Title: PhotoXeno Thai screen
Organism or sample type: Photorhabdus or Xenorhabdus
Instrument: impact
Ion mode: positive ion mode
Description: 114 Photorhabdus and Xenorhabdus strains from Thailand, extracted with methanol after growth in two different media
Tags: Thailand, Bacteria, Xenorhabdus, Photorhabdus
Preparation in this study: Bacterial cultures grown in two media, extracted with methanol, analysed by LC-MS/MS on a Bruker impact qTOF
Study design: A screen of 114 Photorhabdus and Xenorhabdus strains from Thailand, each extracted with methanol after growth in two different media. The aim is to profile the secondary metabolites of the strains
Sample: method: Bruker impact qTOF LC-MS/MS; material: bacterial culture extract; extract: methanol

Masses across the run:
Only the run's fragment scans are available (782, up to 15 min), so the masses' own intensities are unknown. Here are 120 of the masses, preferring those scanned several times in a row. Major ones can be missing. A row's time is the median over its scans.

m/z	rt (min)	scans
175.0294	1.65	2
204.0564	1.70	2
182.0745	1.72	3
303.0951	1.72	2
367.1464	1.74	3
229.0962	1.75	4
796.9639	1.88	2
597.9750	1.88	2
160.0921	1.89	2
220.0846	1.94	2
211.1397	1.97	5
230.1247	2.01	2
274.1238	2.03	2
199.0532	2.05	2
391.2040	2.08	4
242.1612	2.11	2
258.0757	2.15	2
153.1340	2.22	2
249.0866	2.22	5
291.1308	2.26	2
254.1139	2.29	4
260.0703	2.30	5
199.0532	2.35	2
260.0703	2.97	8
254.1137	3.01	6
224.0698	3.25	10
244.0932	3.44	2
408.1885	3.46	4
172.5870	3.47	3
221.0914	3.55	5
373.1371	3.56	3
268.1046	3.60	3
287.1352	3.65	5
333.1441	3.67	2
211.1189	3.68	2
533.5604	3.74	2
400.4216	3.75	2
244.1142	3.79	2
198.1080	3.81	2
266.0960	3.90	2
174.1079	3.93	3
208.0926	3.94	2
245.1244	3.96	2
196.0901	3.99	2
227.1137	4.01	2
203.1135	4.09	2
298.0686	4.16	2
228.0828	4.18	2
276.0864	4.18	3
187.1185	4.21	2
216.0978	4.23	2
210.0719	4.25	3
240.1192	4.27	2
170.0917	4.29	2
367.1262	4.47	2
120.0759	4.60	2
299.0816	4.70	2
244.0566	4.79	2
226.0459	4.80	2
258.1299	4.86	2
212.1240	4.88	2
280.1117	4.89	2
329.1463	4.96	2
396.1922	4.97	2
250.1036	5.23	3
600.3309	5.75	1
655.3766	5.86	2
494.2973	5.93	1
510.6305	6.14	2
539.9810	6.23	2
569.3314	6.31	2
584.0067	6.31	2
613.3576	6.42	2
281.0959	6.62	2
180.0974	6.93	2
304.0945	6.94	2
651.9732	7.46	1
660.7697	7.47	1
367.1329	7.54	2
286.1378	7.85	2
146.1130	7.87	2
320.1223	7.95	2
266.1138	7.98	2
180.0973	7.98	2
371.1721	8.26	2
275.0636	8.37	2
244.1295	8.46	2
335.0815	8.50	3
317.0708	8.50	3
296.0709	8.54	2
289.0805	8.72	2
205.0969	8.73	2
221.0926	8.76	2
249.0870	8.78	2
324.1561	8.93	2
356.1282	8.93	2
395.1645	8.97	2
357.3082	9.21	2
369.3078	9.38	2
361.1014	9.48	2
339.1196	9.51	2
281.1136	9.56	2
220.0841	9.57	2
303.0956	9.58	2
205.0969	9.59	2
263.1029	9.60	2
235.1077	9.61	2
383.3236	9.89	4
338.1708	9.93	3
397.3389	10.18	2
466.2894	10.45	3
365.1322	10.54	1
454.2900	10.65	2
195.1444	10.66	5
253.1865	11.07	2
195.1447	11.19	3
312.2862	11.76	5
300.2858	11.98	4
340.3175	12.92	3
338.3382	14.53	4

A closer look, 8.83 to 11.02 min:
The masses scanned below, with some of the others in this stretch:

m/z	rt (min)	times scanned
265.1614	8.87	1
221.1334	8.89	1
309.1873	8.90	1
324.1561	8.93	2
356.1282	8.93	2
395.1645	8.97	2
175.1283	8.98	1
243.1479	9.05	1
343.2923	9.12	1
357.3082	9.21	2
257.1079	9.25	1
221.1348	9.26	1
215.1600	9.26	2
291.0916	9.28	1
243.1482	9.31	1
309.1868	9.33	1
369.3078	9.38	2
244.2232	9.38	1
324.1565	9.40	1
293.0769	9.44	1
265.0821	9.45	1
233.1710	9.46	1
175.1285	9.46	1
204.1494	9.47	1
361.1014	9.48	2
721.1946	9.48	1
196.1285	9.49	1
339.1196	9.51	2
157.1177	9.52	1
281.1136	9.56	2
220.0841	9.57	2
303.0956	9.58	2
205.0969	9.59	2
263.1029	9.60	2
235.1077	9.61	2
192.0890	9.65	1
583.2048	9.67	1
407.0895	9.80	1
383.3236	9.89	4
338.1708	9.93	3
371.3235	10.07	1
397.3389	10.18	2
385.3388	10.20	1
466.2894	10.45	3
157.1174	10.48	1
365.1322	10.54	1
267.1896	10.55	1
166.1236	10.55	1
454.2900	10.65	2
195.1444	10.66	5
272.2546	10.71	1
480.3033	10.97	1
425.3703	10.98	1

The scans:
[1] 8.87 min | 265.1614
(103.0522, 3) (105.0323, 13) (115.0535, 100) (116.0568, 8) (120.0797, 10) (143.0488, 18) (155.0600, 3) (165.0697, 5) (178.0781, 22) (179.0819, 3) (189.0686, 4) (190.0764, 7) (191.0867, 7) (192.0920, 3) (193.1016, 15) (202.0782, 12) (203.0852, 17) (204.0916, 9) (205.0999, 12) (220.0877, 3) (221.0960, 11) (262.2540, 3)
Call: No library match. Candidate ion formulas, none certain: C16H25OS+, score 0.12.

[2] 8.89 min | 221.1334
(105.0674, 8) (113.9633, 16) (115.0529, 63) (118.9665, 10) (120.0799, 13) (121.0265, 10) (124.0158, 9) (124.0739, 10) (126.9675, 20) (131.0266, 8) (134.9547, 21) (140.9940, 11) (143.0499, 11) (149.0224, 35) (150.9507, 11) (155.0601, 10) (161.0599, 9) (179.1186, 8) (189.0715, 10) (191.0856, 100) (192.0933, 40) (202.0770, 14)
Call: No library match. Candidate ion formulas, none certain: C17H17+, score 0.18.

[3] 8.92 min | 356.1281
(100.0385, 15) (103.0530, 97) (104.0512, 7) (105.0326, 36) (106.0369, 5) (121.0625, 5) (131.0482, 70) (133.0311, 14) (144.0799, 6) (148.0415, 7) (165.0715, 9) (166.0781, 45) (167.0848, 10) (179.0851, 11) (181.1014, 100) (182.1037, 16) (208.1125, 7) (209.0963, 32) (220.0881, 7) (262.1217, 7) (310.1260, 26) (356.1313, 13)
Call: Likely calcium adduct ion: CaC16H27NO3Cl+. Estimated probability 0.52.

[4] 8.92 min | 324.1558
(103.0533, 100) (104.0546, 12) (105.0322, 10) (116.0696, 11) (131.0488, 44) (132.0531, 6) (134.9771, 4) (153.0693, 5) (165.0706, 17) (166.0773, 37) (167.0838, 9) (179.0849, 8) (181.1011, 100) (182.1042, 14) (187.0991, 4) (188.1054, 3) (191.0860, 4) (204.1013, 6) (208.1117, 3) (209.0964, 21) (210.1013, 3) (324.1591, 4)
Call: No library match. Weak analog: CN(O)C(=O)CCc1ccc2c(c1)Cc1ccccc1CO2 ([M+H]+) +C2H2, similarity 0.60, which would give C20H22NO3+. No confident formula. Low-mass fragments fit 116.0696 C5H10NO2+.

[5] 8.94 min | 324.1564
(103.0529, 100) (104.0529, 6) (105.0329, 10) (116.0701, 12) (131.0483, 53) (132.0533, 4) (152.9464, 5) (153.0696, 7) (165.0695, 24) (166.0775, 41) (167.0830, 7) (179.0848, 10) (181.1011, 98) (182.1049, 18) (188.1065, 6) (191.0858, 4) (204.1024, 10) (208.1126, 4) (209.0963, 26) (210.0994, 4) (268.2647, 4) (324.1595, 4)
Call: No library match. Candidate ion formulas, none certain: C12H26N3O5S+, score 0.13. Low-mass fragments fit 116.0701 C5H10NO2+.

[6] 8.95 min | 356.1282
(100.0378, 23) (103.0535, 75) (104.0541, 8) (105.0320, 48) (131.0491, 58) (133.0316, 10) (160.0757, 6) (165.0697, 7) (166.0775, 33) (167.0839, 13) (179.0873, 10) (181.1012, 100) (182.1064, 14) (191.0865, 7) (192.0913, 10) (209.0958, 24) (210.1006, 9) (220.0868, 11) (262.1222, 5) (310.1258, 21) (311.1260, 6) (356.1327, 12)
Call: Likely calcium adduct ion: CaC16H27NO3Cl+. Estimated probability 0.52.

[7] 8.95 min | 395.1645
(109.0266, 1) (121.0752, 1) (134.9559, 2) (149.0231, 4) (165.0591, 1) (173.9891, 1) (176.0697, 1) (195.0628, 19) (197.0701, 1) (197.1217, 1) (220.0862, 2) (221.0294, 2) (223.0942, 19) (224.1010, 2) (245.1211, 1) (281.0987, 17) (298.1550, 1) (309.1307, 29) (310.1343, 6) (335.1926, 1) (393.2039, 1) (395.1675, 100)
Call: Likely formula C18H28O8 ([M+Na]+, ion C18H28NaO8+). Estimated probability 0.80.
Peaks: m/z 149.0231 C8H5O3+; m/z 221.0294 C7H9O8+; m/z 395.1675 C18H28NaO8+ precursor
Possible structures for C18H28O8 [M+Na]+ (probability): CC1CCCC(=O)OC(C)CC(=O)OC(C)CC(=O)OC(C)CC(=O)O1 (in silico) 0.15; something else 0.85

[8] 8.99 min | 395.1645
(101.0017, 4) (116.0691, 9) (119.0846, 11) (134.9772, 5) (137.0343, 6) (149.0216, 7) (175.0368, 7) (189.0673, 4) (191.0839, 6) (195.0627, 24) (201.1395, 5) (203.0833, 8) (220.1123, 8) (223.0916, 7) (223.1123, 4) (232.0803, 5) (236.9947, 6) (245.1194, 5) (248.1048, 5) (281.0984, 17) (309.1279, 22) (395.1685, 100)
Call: Likely formula C18H28O8 ([M+Na]+, ion C18H28NaO8+). A better scan would help confirm this. Estimated probability 0.78.
Peaks: m/z 119.0846 C9H11+; m/z 223.0916 C10H16NaO4+; m/z 223.1123 C16H15O+; m/z 395.1685 C18H28NaO8+ precursor
Possible structures for C18H28O8 [M+Na]+ (probability): CC1CCCC(=O)OC(C)CC(=O)OC(C)CC(=O)OC(C)CC(=O)O1 (in silico) 0.11; something else 0.89

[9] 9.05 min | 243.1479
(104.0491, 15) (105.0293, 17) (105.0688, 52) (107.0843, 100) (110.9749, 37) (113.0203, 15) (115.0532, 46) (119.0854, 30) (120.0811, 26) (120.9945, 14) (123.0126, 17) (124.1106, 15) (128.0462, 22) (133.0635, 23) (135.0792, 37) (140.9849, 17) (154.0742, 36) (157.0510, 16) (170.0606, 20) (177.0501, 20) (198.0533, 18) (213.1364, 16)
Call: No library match. Candidate ion formulas, none certain: C15H19N2O+, score 0.56. The first would be C15H18N2O as [M+H]+. If C15H19N2O+: assigned ions: 213.1364 C14H17N2+, 170.0606 C11H8NO+, 135.0792 C9H11O+, 133.0635 C9H9O+, 124.1106 C8H14N+, 120.0811 C8H10N+, 119.0854 C9H11+, 115.0532 C9H7+, 107.0843 C8H11+, 105.0688 C8H9+, 104.0491 C7H6N+. Neutral losses: CH2O to 213.1364.

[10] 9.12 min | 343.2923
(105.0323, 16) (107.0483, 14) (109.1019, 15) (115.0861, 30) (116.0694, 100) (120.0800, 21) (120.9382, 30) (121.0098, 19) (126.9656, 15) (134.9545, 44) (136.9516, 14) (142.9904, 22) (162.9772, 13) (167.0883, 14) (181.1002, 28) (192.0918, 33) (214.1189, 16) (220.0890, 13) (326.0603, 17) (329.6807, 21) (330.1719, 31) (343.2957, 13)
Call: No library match. No confident formula. Low-mass fragments fit 116.0694 C5H10NO2+, 115.0861 C5H11N2O+, 109.1019 C8H13+.

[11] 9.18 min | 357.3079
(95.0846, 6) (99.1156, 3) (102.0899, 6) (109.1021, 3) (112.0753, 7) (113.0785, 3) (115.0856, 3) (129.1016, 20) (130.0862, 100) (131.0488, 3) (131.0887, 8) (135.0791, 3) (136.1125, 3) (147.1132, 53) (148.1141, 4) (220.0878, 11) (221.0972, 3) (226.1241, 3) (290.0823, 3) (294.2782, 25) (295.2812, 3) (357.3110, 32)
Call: Tentatively Lys-C14:0, CCCCCCCCCCCCCC(=O)NC(CCCCN)C(=O)O or a related isomer (C20H40N2O3, [M+H]+). Estimated probability 0.53. Likely class: Carboxylic acids and derivatives.
Peaks: m/z 95.0846 C7H11+; m/z 102.0899 C5H12NO+; m/z 112.0753 C6H10NO+; m/z 129.1016 C6H13N2O+; m/z 130.0862 C6H12NO2+; m/z 147.1132 C6H15N2O2+; m/z 294.2782 C19H36NO+; m/z 357.3110 C20H41N2O3+ precursor
Possible structures for C20H40N2O3 [M+H]+ (probability): Lys-C14:0, CCCCCCCCCCCCCC(=O)NC(CCCCN)C(=O)O 0.18; something else 0.82

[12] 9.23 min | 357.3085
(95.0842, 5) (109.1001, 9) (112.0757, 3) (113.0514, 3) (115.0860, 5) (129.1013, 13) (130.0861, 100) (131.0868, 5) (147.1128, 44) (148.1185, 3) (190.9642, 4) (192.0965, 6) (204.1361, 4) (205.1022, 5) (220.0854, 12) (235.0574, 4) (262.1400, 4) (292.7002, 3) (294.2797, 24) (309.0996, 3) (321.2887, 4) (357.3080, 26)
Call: Tentatively Lys-C14:0, CCCCCCCCCCCCCC(=O)NC(CCCCN)C(=O)O or a related isomer (C20H40N2O3, [M+H]+). Estimated probability 0.52. Likely class: Carboxylic acids and derivatives.
Peaks: m/z 95.0842 C7H11+; m/z 109.1001 C8H13+; m/z 115.0860 C5H11N2O+; m/z 129.1013 C6H13N2O+; m/z 130.0861 C6H12NO2+; m/z 147.1128 C6H15N2O2+; m/z 294.2797 C19H36NO+; m/z 357.3080 C20H41N2O3+ precursor
Possible structures for C20H40N2O3 [M+H]+ (probability): Lys-C14:0, CCCCCCCCCCCCCC(=O)NC(CCCCN)C(=O)O 0.18; something else 0.82

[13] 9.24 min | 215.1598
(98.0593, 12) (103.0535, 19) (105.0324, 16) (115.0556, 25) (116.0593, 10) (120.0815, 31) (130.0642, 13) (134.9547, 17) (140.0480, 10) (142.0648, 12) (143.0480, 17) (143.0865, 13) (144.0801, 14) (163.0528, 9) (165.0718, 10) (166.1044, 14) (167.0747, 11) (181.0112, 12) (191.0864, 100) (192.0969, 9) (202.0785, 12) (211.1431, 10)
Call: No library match. No confident formula.

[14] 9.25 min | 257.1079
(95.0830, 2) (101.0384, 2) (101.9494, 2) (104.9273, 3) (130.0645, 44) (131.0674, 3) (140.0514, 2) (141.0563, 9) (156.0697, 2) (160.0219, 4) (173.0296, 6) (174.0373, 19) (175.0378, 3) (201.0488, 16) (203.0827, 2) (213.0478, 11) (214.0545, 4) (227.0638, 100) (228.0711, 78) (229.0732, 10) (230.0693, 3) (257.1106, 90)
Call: Best ion formula, uncertain: C15H17N2S+. Estimated probability 0.53.
Peaks: m/z 130.0645 C9H8N+; m/z 174.0373 C10H8NS+; m/z 201.0488 C11H9N2S+; m/z 213.0478 C12H9N2S+; m/z 227.0638 C13H11N2S+; m/z 257.1106 C15H17N2S+ precursor
Possible structures for C15H16N2S [M+H]+ (probability): 2-(4-butan-2-ylphenyl)-4-methyl-1,3-thiazole-5-carbonitrile, CCC(C)c1ccc(-c2nc(C)c(C#N)s2)cc1 0.11; something else 0.89

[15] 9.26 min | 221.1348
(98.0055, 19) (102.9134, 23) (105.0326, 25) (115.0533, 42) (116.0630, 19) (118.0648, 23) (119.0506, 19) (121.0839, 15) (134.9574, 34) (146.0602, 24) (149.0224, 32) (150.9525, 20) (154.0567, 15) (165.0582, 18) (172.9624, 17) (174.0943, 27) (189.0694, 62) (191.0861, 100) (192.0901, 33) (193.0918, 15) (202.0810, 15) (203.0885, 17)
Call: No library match. No confident formula. Low-mass fragments fit 121.0839 C5H13O3+.

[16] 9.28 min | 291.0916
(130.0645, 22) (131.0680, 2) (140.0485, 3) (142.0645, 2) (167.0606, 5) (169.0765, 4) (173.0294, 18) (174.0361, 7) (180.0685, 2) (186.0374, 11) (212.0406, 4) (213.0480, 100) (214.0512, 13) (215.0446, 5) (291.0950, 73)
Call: Likely formula C18H14N2S ([M+H]+, ion C18H15N2S+). Estimated probability 1.00. Likely class: Indoles and derivatives.
Peaks: m/z 130.0645 C9H8N+; m/z 167.0606 C11H7N2+; m/z 174.0361 C10H8NS+; m/z 186.0374 C11H8NS+; m/z 213.0480 C12H9N2S+; m/z 291.0950 C18H15N2S+ precursor
Possible structures for C18H14N2S [M+H]+ (probability): 2-benzyl-4-(1H-indol-3-yl)-1,3-thiazole, c1ccc(Cc2nc(-c3c[nH]c4ccccc34)cs2)cc1 0.44; something else 0.56

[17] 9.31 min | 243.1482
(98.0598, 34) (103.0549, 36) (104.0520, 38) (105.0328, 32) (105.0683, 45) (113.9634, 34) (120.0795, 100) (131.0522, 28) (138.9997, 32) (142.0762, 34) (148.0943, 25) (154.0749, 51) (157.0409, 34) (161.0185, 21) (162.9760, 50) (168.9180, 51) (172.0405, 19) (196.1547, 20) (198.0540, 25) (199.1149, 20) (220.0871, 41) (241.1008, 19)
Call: Ion formula C15H19N2O+; adduct and structure open. A better scan would help confirm this. Much of the strong signal is not assigned to this ion.

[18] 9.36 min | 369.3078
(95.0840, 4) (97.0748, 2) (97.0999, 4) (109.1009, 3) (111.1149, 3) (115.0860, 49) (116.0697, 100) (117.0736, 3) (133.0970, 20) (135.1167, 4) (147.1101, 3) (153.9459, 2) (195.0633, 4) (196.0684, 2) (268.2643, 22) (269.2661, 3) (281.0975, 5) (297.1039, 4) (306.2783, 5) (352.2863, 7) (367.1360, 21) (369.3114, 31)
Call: Likely formula C21H40N2O3 ([M+H]+, ion C21H41N2O3+). Estimated probability 0.94. Likely class: Carboxylic acids and derivatives.
Peaks: m/z 97.0999 C7H13+; m/z 115.0860 C5H11N2O+; m/z 116.0697 C5H10NO2+; m/z 133.0970 C5H13N2O2+; m/z 268.2643 C17H34NO+; m/z 306.2783 C20H36NO+; m/z 352.2863 C21H38NO3+; m/z 369.3114 C21H41N2O3+ precursor

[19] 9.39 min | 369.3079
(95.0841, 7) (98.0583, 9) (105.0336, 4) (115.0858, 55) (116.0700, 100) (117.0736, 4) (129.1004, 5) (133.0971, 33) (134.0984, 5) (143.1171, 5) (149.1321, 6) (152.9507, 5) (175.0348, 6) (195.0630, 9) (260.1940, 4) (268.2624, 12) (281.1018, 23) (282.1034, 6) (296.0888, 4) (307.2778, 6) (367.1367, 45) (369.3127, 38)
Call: Tentatively the lipid FA 16:1 amide of ornithine (C21H40N2O3, [M+H]+). Estimated probability 0.60.
Peaks: m/z 95.0841 C7H11+; m/z 98.0583 C5H8NO+; m/z 115.0858 C5H11N2O+; m/z 116.0700 C5H10NO2+; m/z 129.1004 C6H13N2O+; m/z 133.0971 C5H13N2O2+; m/z 143.1171 C7H15N2O+; m/z 149.1321 C11H17+; m/z 268.2624 C17H34NO+; m/z 369.3127 C21H41N2O3+ precursor

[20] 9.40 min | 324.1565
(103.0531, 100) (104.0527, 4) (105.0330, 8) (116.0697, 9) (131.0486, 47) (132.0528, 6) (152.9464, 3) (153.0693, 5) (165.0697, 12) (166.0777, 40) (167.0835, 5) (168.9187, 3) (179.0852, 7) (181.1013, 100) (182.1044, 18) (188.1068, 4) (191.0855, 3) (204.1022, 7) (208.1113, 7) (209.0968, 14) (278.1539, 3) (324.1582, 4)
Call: Ion C20H22NO3+; neutral C20H21NO3, RDBE 11; structure open.
Peaks: m/z 103.0531 C8H7+; m/z 105.0330 C7H5O+; m/z 116.0697 C5H10NO2+; m/z 131.0486 C9H7O+; m/z 153.0693 C12H9+; m/z 165.0697 C13H9+; m/z 179.0852 C14H11+; m/z 181.1013 C14H13+; m/z 204.1022 C12H14NO2+; m/z 208.1113 C15H14N+; m/z 209.0968 C15H13O+; m/z 324.1582 C20H22NO3+ precursor

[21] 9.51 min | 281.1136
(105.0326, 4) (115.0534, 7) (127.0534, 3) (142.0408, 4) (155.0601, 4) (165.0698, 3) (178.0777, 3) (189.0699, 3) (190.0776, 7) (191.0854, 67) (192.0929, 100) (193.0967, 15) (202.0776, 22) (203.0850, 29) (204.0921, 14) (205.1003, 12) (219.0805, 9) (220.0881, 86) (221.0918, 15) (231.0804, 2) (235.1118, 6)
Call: C18H17O3+ fits the precursor's mass; [M+H]+ of C18H16O3. Structure not assigned.
Peaks: m/z 105.0326 C7H5O+; m/z 115.0534 C9H7+; m/z 191.0854 C15H11+; m/z 203.0850 C16H11+; m/z 205.1003 C16H13+; m/z 219.0805 C16H11O+; m/z 235.1118 C17H15O+

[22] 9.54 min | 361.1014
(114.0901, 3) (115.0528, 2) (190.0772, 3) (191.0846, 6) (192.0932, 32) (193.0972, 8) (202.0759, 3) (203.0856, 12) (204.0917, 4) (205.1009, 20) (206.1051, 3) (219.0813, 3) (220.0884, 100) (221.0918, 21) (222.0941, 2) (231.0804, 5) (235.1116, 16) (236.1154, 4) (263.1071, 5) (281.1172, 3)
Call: Likely formula C20H18O5 ([M+Na]+, ion C20H18NaO5+). This ion alone may not settle the call. Estimated probability 0.85.
Peaks: m/z 191.0846 C15H11+; m/z 205.1009 C16H13+; m/z 231.0804 C17H11O+; m/z 235.1116 C17H15O+; m/z 263.1071 C18H15O2+

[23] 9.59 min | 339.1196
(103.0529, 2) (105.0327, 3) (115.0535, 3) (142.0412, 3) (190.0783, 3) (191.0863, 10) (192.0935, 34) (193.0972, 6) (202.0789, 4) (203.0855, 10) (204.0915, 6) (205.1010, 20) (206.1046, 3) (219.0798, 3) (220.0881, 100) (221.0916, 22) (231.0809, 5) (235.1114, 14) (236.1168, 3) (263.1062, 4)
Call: Elutes with scan 22, and the two masses fit one molecule, C20H18O5, as [M+Na]+ there and [M+H]+ here. So this ion is probably C20H19O5+.
Peaks: m/z 191.0863 C15H11+; m/z 203.0855 C16H11+; m/z 205.1010 C16H13+; m/z 231.0809 C17H11O+; m/z 235.1114 C17H15O+; m/z 263.1062 C18H15O2+
Possible structures for C20H18O5 [M+H]+ (probability): methyl 2-benzyl-4-methoxy-5-oxo-3-phenylfuran-2-carboxylate, COC(=O)C1(Cc2ccccc2)OC(=O)C(OC)=C1c1ccccc1 0.13; something else 0.87

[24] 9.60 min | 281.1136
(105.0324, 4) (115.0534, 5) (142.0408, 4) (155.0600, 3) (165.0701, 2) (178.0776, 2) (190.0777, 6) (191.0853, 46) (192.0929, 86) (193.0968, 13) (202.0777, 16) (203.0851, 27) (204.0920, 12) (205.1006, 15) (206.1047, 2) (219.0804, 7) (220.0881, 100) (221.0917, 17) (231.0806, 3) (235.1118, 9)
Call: Formula C18H16O3 ([M+H]+), rings plus double bonds: 11. No structure assigned.
Peaks: m/z 105.0324 C7H5O+; m/z 115.0534 C9H7+; m/z 191.0853 C15H11+; m/z 203.0851 C16H11+; m/z 205.1006 C16H13+; m/z 219.0804 C16H11O+; m/z 235.1118 C17H15O+

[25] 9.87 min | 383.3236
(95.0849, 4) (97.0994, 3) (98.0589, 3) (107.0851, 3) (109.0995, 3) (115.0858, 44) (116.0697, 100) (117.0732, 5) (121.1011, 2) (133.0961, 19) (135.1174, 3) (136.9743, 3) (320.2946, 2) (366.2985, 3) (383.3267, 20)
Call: Likely formula C22H42N2O3 ([M+H]+, ion C22H43N2O3+). Estimated probability 0.99. Likely class: Carboxylic acids and derivatives.
Peaks: m/z 115.0858 C5H11N2O+; m/z 116.0697 C5H10NO2+; m/z 133.0961 C5H13N2O2+; m/z 383.3267 C22H43N2O3+ precursor

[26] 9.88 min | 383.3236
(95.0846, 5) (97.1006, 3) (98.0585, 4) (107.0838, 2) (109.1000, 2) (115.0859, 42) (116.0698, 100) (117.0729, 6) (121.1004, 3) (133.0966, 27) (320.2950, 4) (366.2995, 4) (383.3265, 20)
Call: Likely formula C22H42N2O3 ([M+H]+, ion C22H43N2O3+). Estimated probability 0.99. Likely class: Carboxylic acids and derivatives.
Peaks: m/z 95.0846 C7H11+; m/z 115.0859 C5H11N2O+; m/z 116.0698 C5H10NO2+; m/z 133.0966 C5H13N2O2+; m/z 320.2950 C21H38NO+; m/z 383.3265 C22H43N2O3+ precursor

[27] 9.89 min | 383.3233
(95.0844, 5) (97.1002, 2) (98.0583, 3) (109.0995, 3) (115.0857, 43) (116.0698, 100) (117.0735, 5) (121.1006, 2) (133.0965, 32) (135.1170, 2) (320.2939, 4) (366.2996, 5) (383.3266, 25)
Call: Likely formula C22H42N2O3 ([M+H]+, ion C22H43N2O3+). Estimated probability 0.99.
Peaks: m/z 95.0844 C7H11+; m/z 115.0857 C5H11N2O+; m/z 116.0698 C5H10NO2+; m/z 133.0965 C5H13N2O2+; m/z 320.2939 C21H38NO+; m/z 366.2996 C22H40NO3+; m/z 383.3266 C22H43N2O3+ precursor

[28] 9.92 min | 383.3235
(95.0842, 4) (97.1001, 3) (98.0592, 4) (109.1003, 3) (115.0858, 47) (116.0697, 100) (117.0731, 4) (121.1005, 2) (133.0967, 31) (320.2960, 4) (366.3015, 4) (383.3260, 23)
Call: Likely formula C22H42N2O3 ([M+H]+, ion C22H43N2O3+). Estimated probability 0.99. Likely class: Carboxylic acids and derivatives.
Peaks: m/z 115.0858 C5H11N2O+; m/z 116.0697 C5H10NO2+; m/z 133.0967 C5H13N2O2+; m/z 320.2960 C21H38NO+; m/z 366.3015 C22H40NO3+; m/z 383.3260 C22H43N2O3+ precursor

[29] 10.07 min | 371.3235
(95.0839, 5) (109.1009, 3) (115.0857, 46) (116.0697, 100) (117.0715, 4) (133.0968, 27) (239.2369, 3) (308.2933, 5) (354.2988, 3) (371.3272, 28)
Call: Ion formula C21H43N2O3+; adduct and structure open. Estimated probability 1.00. Likely class: Carboxylic acids and derivatives.
Peaks: m/z 95.0839 C7H11+; m/z 115.0857 C5H11N2O+; m/z 116.0697 C5H10NO2+; m/z 133.0968 C5H13N2O2+; m/z 308.2933 C20H38NO+; m/z 371.3272 C21H43N2O3+ precursor

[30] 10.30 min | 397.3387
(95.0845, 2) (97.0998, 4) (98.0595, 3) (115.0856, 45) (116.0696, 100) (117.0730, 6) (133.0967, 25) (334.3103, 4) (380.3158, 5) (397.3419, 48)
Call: Likely formula C23H44N2O3 ([M+H]+, ion C23H45N2O3+). Estimated probability 1.00. Likely class: Carboxylic acids and derivatives.
Peaks: m/z 115.0856 C5H11N2O+; m/z 116.0696 C5H10NO2+; m/z 133.0967 C5H13N2O2+; m/z 380.3158 C23H42NO3+; m/z 397.3419 C23H45N2O3+ precursor

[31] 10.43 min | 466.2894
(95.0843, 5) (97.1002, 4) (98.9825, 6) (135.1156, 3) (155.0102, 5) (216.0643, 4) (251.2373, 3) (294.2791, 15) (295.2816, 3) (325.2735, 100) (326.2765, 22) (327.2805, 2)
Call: [M+H]+ of LPE 17:1, C22H44NO7P (rule-based lipid annotation).
Peaks: m/z 95.0843 C7H11+; m/z 98.9825 H4O4P+; m/z 294.2791 C19H36NO+; m/z 325.2735 C20H37O3+

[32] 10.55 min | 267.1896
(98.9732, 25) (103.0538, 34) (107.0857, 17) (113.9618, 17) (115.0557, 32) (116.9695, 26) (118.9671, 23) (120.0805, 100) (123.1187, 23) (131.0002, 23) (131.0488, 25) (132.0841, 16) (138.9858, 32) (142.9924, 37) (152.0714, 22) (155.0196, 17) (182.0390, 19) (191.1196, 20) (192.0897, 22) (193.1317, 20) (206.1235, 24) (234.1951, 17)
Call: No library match. No confident formula. Low-mass fragments fit 120.0805 C8H10N+, 107.0857 C8H11+.

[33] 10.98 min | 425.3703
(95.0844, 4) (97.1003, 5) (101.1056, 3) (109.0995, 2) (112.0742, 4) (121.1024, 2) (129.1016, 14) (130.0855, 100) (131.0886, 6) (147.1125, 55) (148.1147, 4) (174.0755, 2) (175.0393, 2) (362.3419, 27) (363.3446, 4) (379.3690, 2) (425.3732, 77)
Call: Likely formula C25H48N2O3 ([M+H]+, ion C25H49N2O3+). Estimated probability 0.89. Likely class: Carboxylic acids and derivatives.
Peaks: m/z 95.0844 C7H11+; m/z 97.1003 C7H13+; m/z 129.1016 C6H13N2O+; m/z 130.0855 C6H12NO2+; m/z 147.1125 C6H15N2O2+; m/z 362.3419 C24H44NO+; m/z 425.3732 C25H49N2O3+ precursor

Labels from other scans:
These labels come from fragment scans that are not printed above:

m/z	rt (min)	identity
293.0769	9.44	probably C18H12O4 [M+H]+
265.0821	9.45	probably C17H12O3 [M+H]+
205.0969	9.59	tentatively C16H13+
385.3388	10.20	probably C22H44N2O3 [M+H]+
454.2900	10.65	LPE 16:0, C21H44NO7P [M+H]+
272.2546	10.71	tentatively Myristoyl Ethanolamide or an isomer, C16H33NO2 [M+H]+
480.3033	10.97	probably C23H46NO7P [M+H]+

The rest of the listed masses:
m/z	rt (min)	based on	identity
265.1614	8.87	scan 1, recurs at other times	unassigned (perhaps background, or a peak's tail)
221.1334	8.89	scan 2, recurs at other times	unassigned (perhaps background, or a peak's tail)
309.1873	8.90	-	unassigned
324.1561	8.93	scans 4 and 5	unassigned
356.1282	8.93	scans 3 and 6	probably a calcium adduct ion
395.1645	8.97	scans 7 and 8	probably C18H28O8 [M+Na]+
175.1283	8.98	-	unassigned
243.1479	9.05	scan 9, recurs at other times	unassigned (perhaps background, or a peak's tail)
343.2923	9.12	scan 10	unassigned
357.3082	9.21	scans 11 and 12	tentatively Lys-C14:0 or an isomer, C20H40N2O3 [M+H]+
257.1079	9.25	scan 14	tentatively C15H17N2S+
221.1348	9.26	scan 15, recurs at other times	unassigned (perhaps background, or a peak's tail)
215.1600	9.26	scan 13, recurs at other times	unassigned (perhaps background, or a peak's tail)
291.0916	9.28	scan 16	probably C18H14N2S [M+H]+
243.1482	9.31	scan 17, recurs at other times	probably C15H19N2O+ (the spectrum may be mixed) (perhaps background, or a peak's tail)
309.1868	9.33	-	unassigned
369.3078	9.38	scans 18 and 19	tentatively FA 16:1 amide of ornithine, C21H40N2O3 [M+H]+
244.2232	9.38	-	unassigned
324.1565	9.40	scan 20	C20H22NO3+
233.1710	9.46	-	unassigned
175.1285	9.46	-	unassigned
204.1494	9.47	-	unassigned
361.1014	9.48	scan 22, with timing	probably [M+Na]+ of the molecule that gives 339.1196 (C20H18O5)
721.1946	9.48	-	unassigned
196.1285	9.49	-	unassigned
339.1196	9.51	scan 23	probably C20H18O5 [M+H]+
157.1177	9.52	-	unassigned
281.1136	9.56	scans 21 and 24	probably C18H16O3 [M+H]+
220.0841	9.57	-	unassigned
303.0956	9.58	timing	probably [M+Na]+ of the molecule that gives 281.1136 (C18H16O3)
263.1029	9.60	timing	probably [M+H-H2O]+ of the molecule that gives 281.1136 (C18H16O3)
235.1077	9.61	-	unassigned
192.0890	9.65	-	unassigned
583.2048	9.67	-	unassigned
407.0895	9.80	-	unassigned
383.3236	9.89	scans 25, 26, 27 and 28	probably C22H42N2O3 [M+H]+
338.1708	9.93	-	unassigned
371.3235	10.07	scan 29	C21H43N2O3+
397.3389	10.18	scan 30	probably C23H44N2O3 [M+H]+
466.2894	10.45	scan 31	LPE 17:1, C22H44NO7P [M+H]+
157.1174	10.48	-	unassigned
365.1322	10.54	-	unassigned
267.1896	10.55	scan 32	unassigned
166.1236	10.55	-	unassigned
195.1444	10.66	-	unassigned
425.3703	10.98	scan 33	probably C25H48N2O3 [M+H]+

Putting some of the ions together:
- At 9.51 min, 2 masses probably come from one molecule, C20H18O5: 339.1196 [M+H]+ and 361.1014 [M+Na]+.
- At 9.56 min, 3 masses probably come from one molecule, C18H16O3: 281.1136 [M+H]+, 303.0956 [M+Na]+ and 263.1029 [M+H-H2O]+.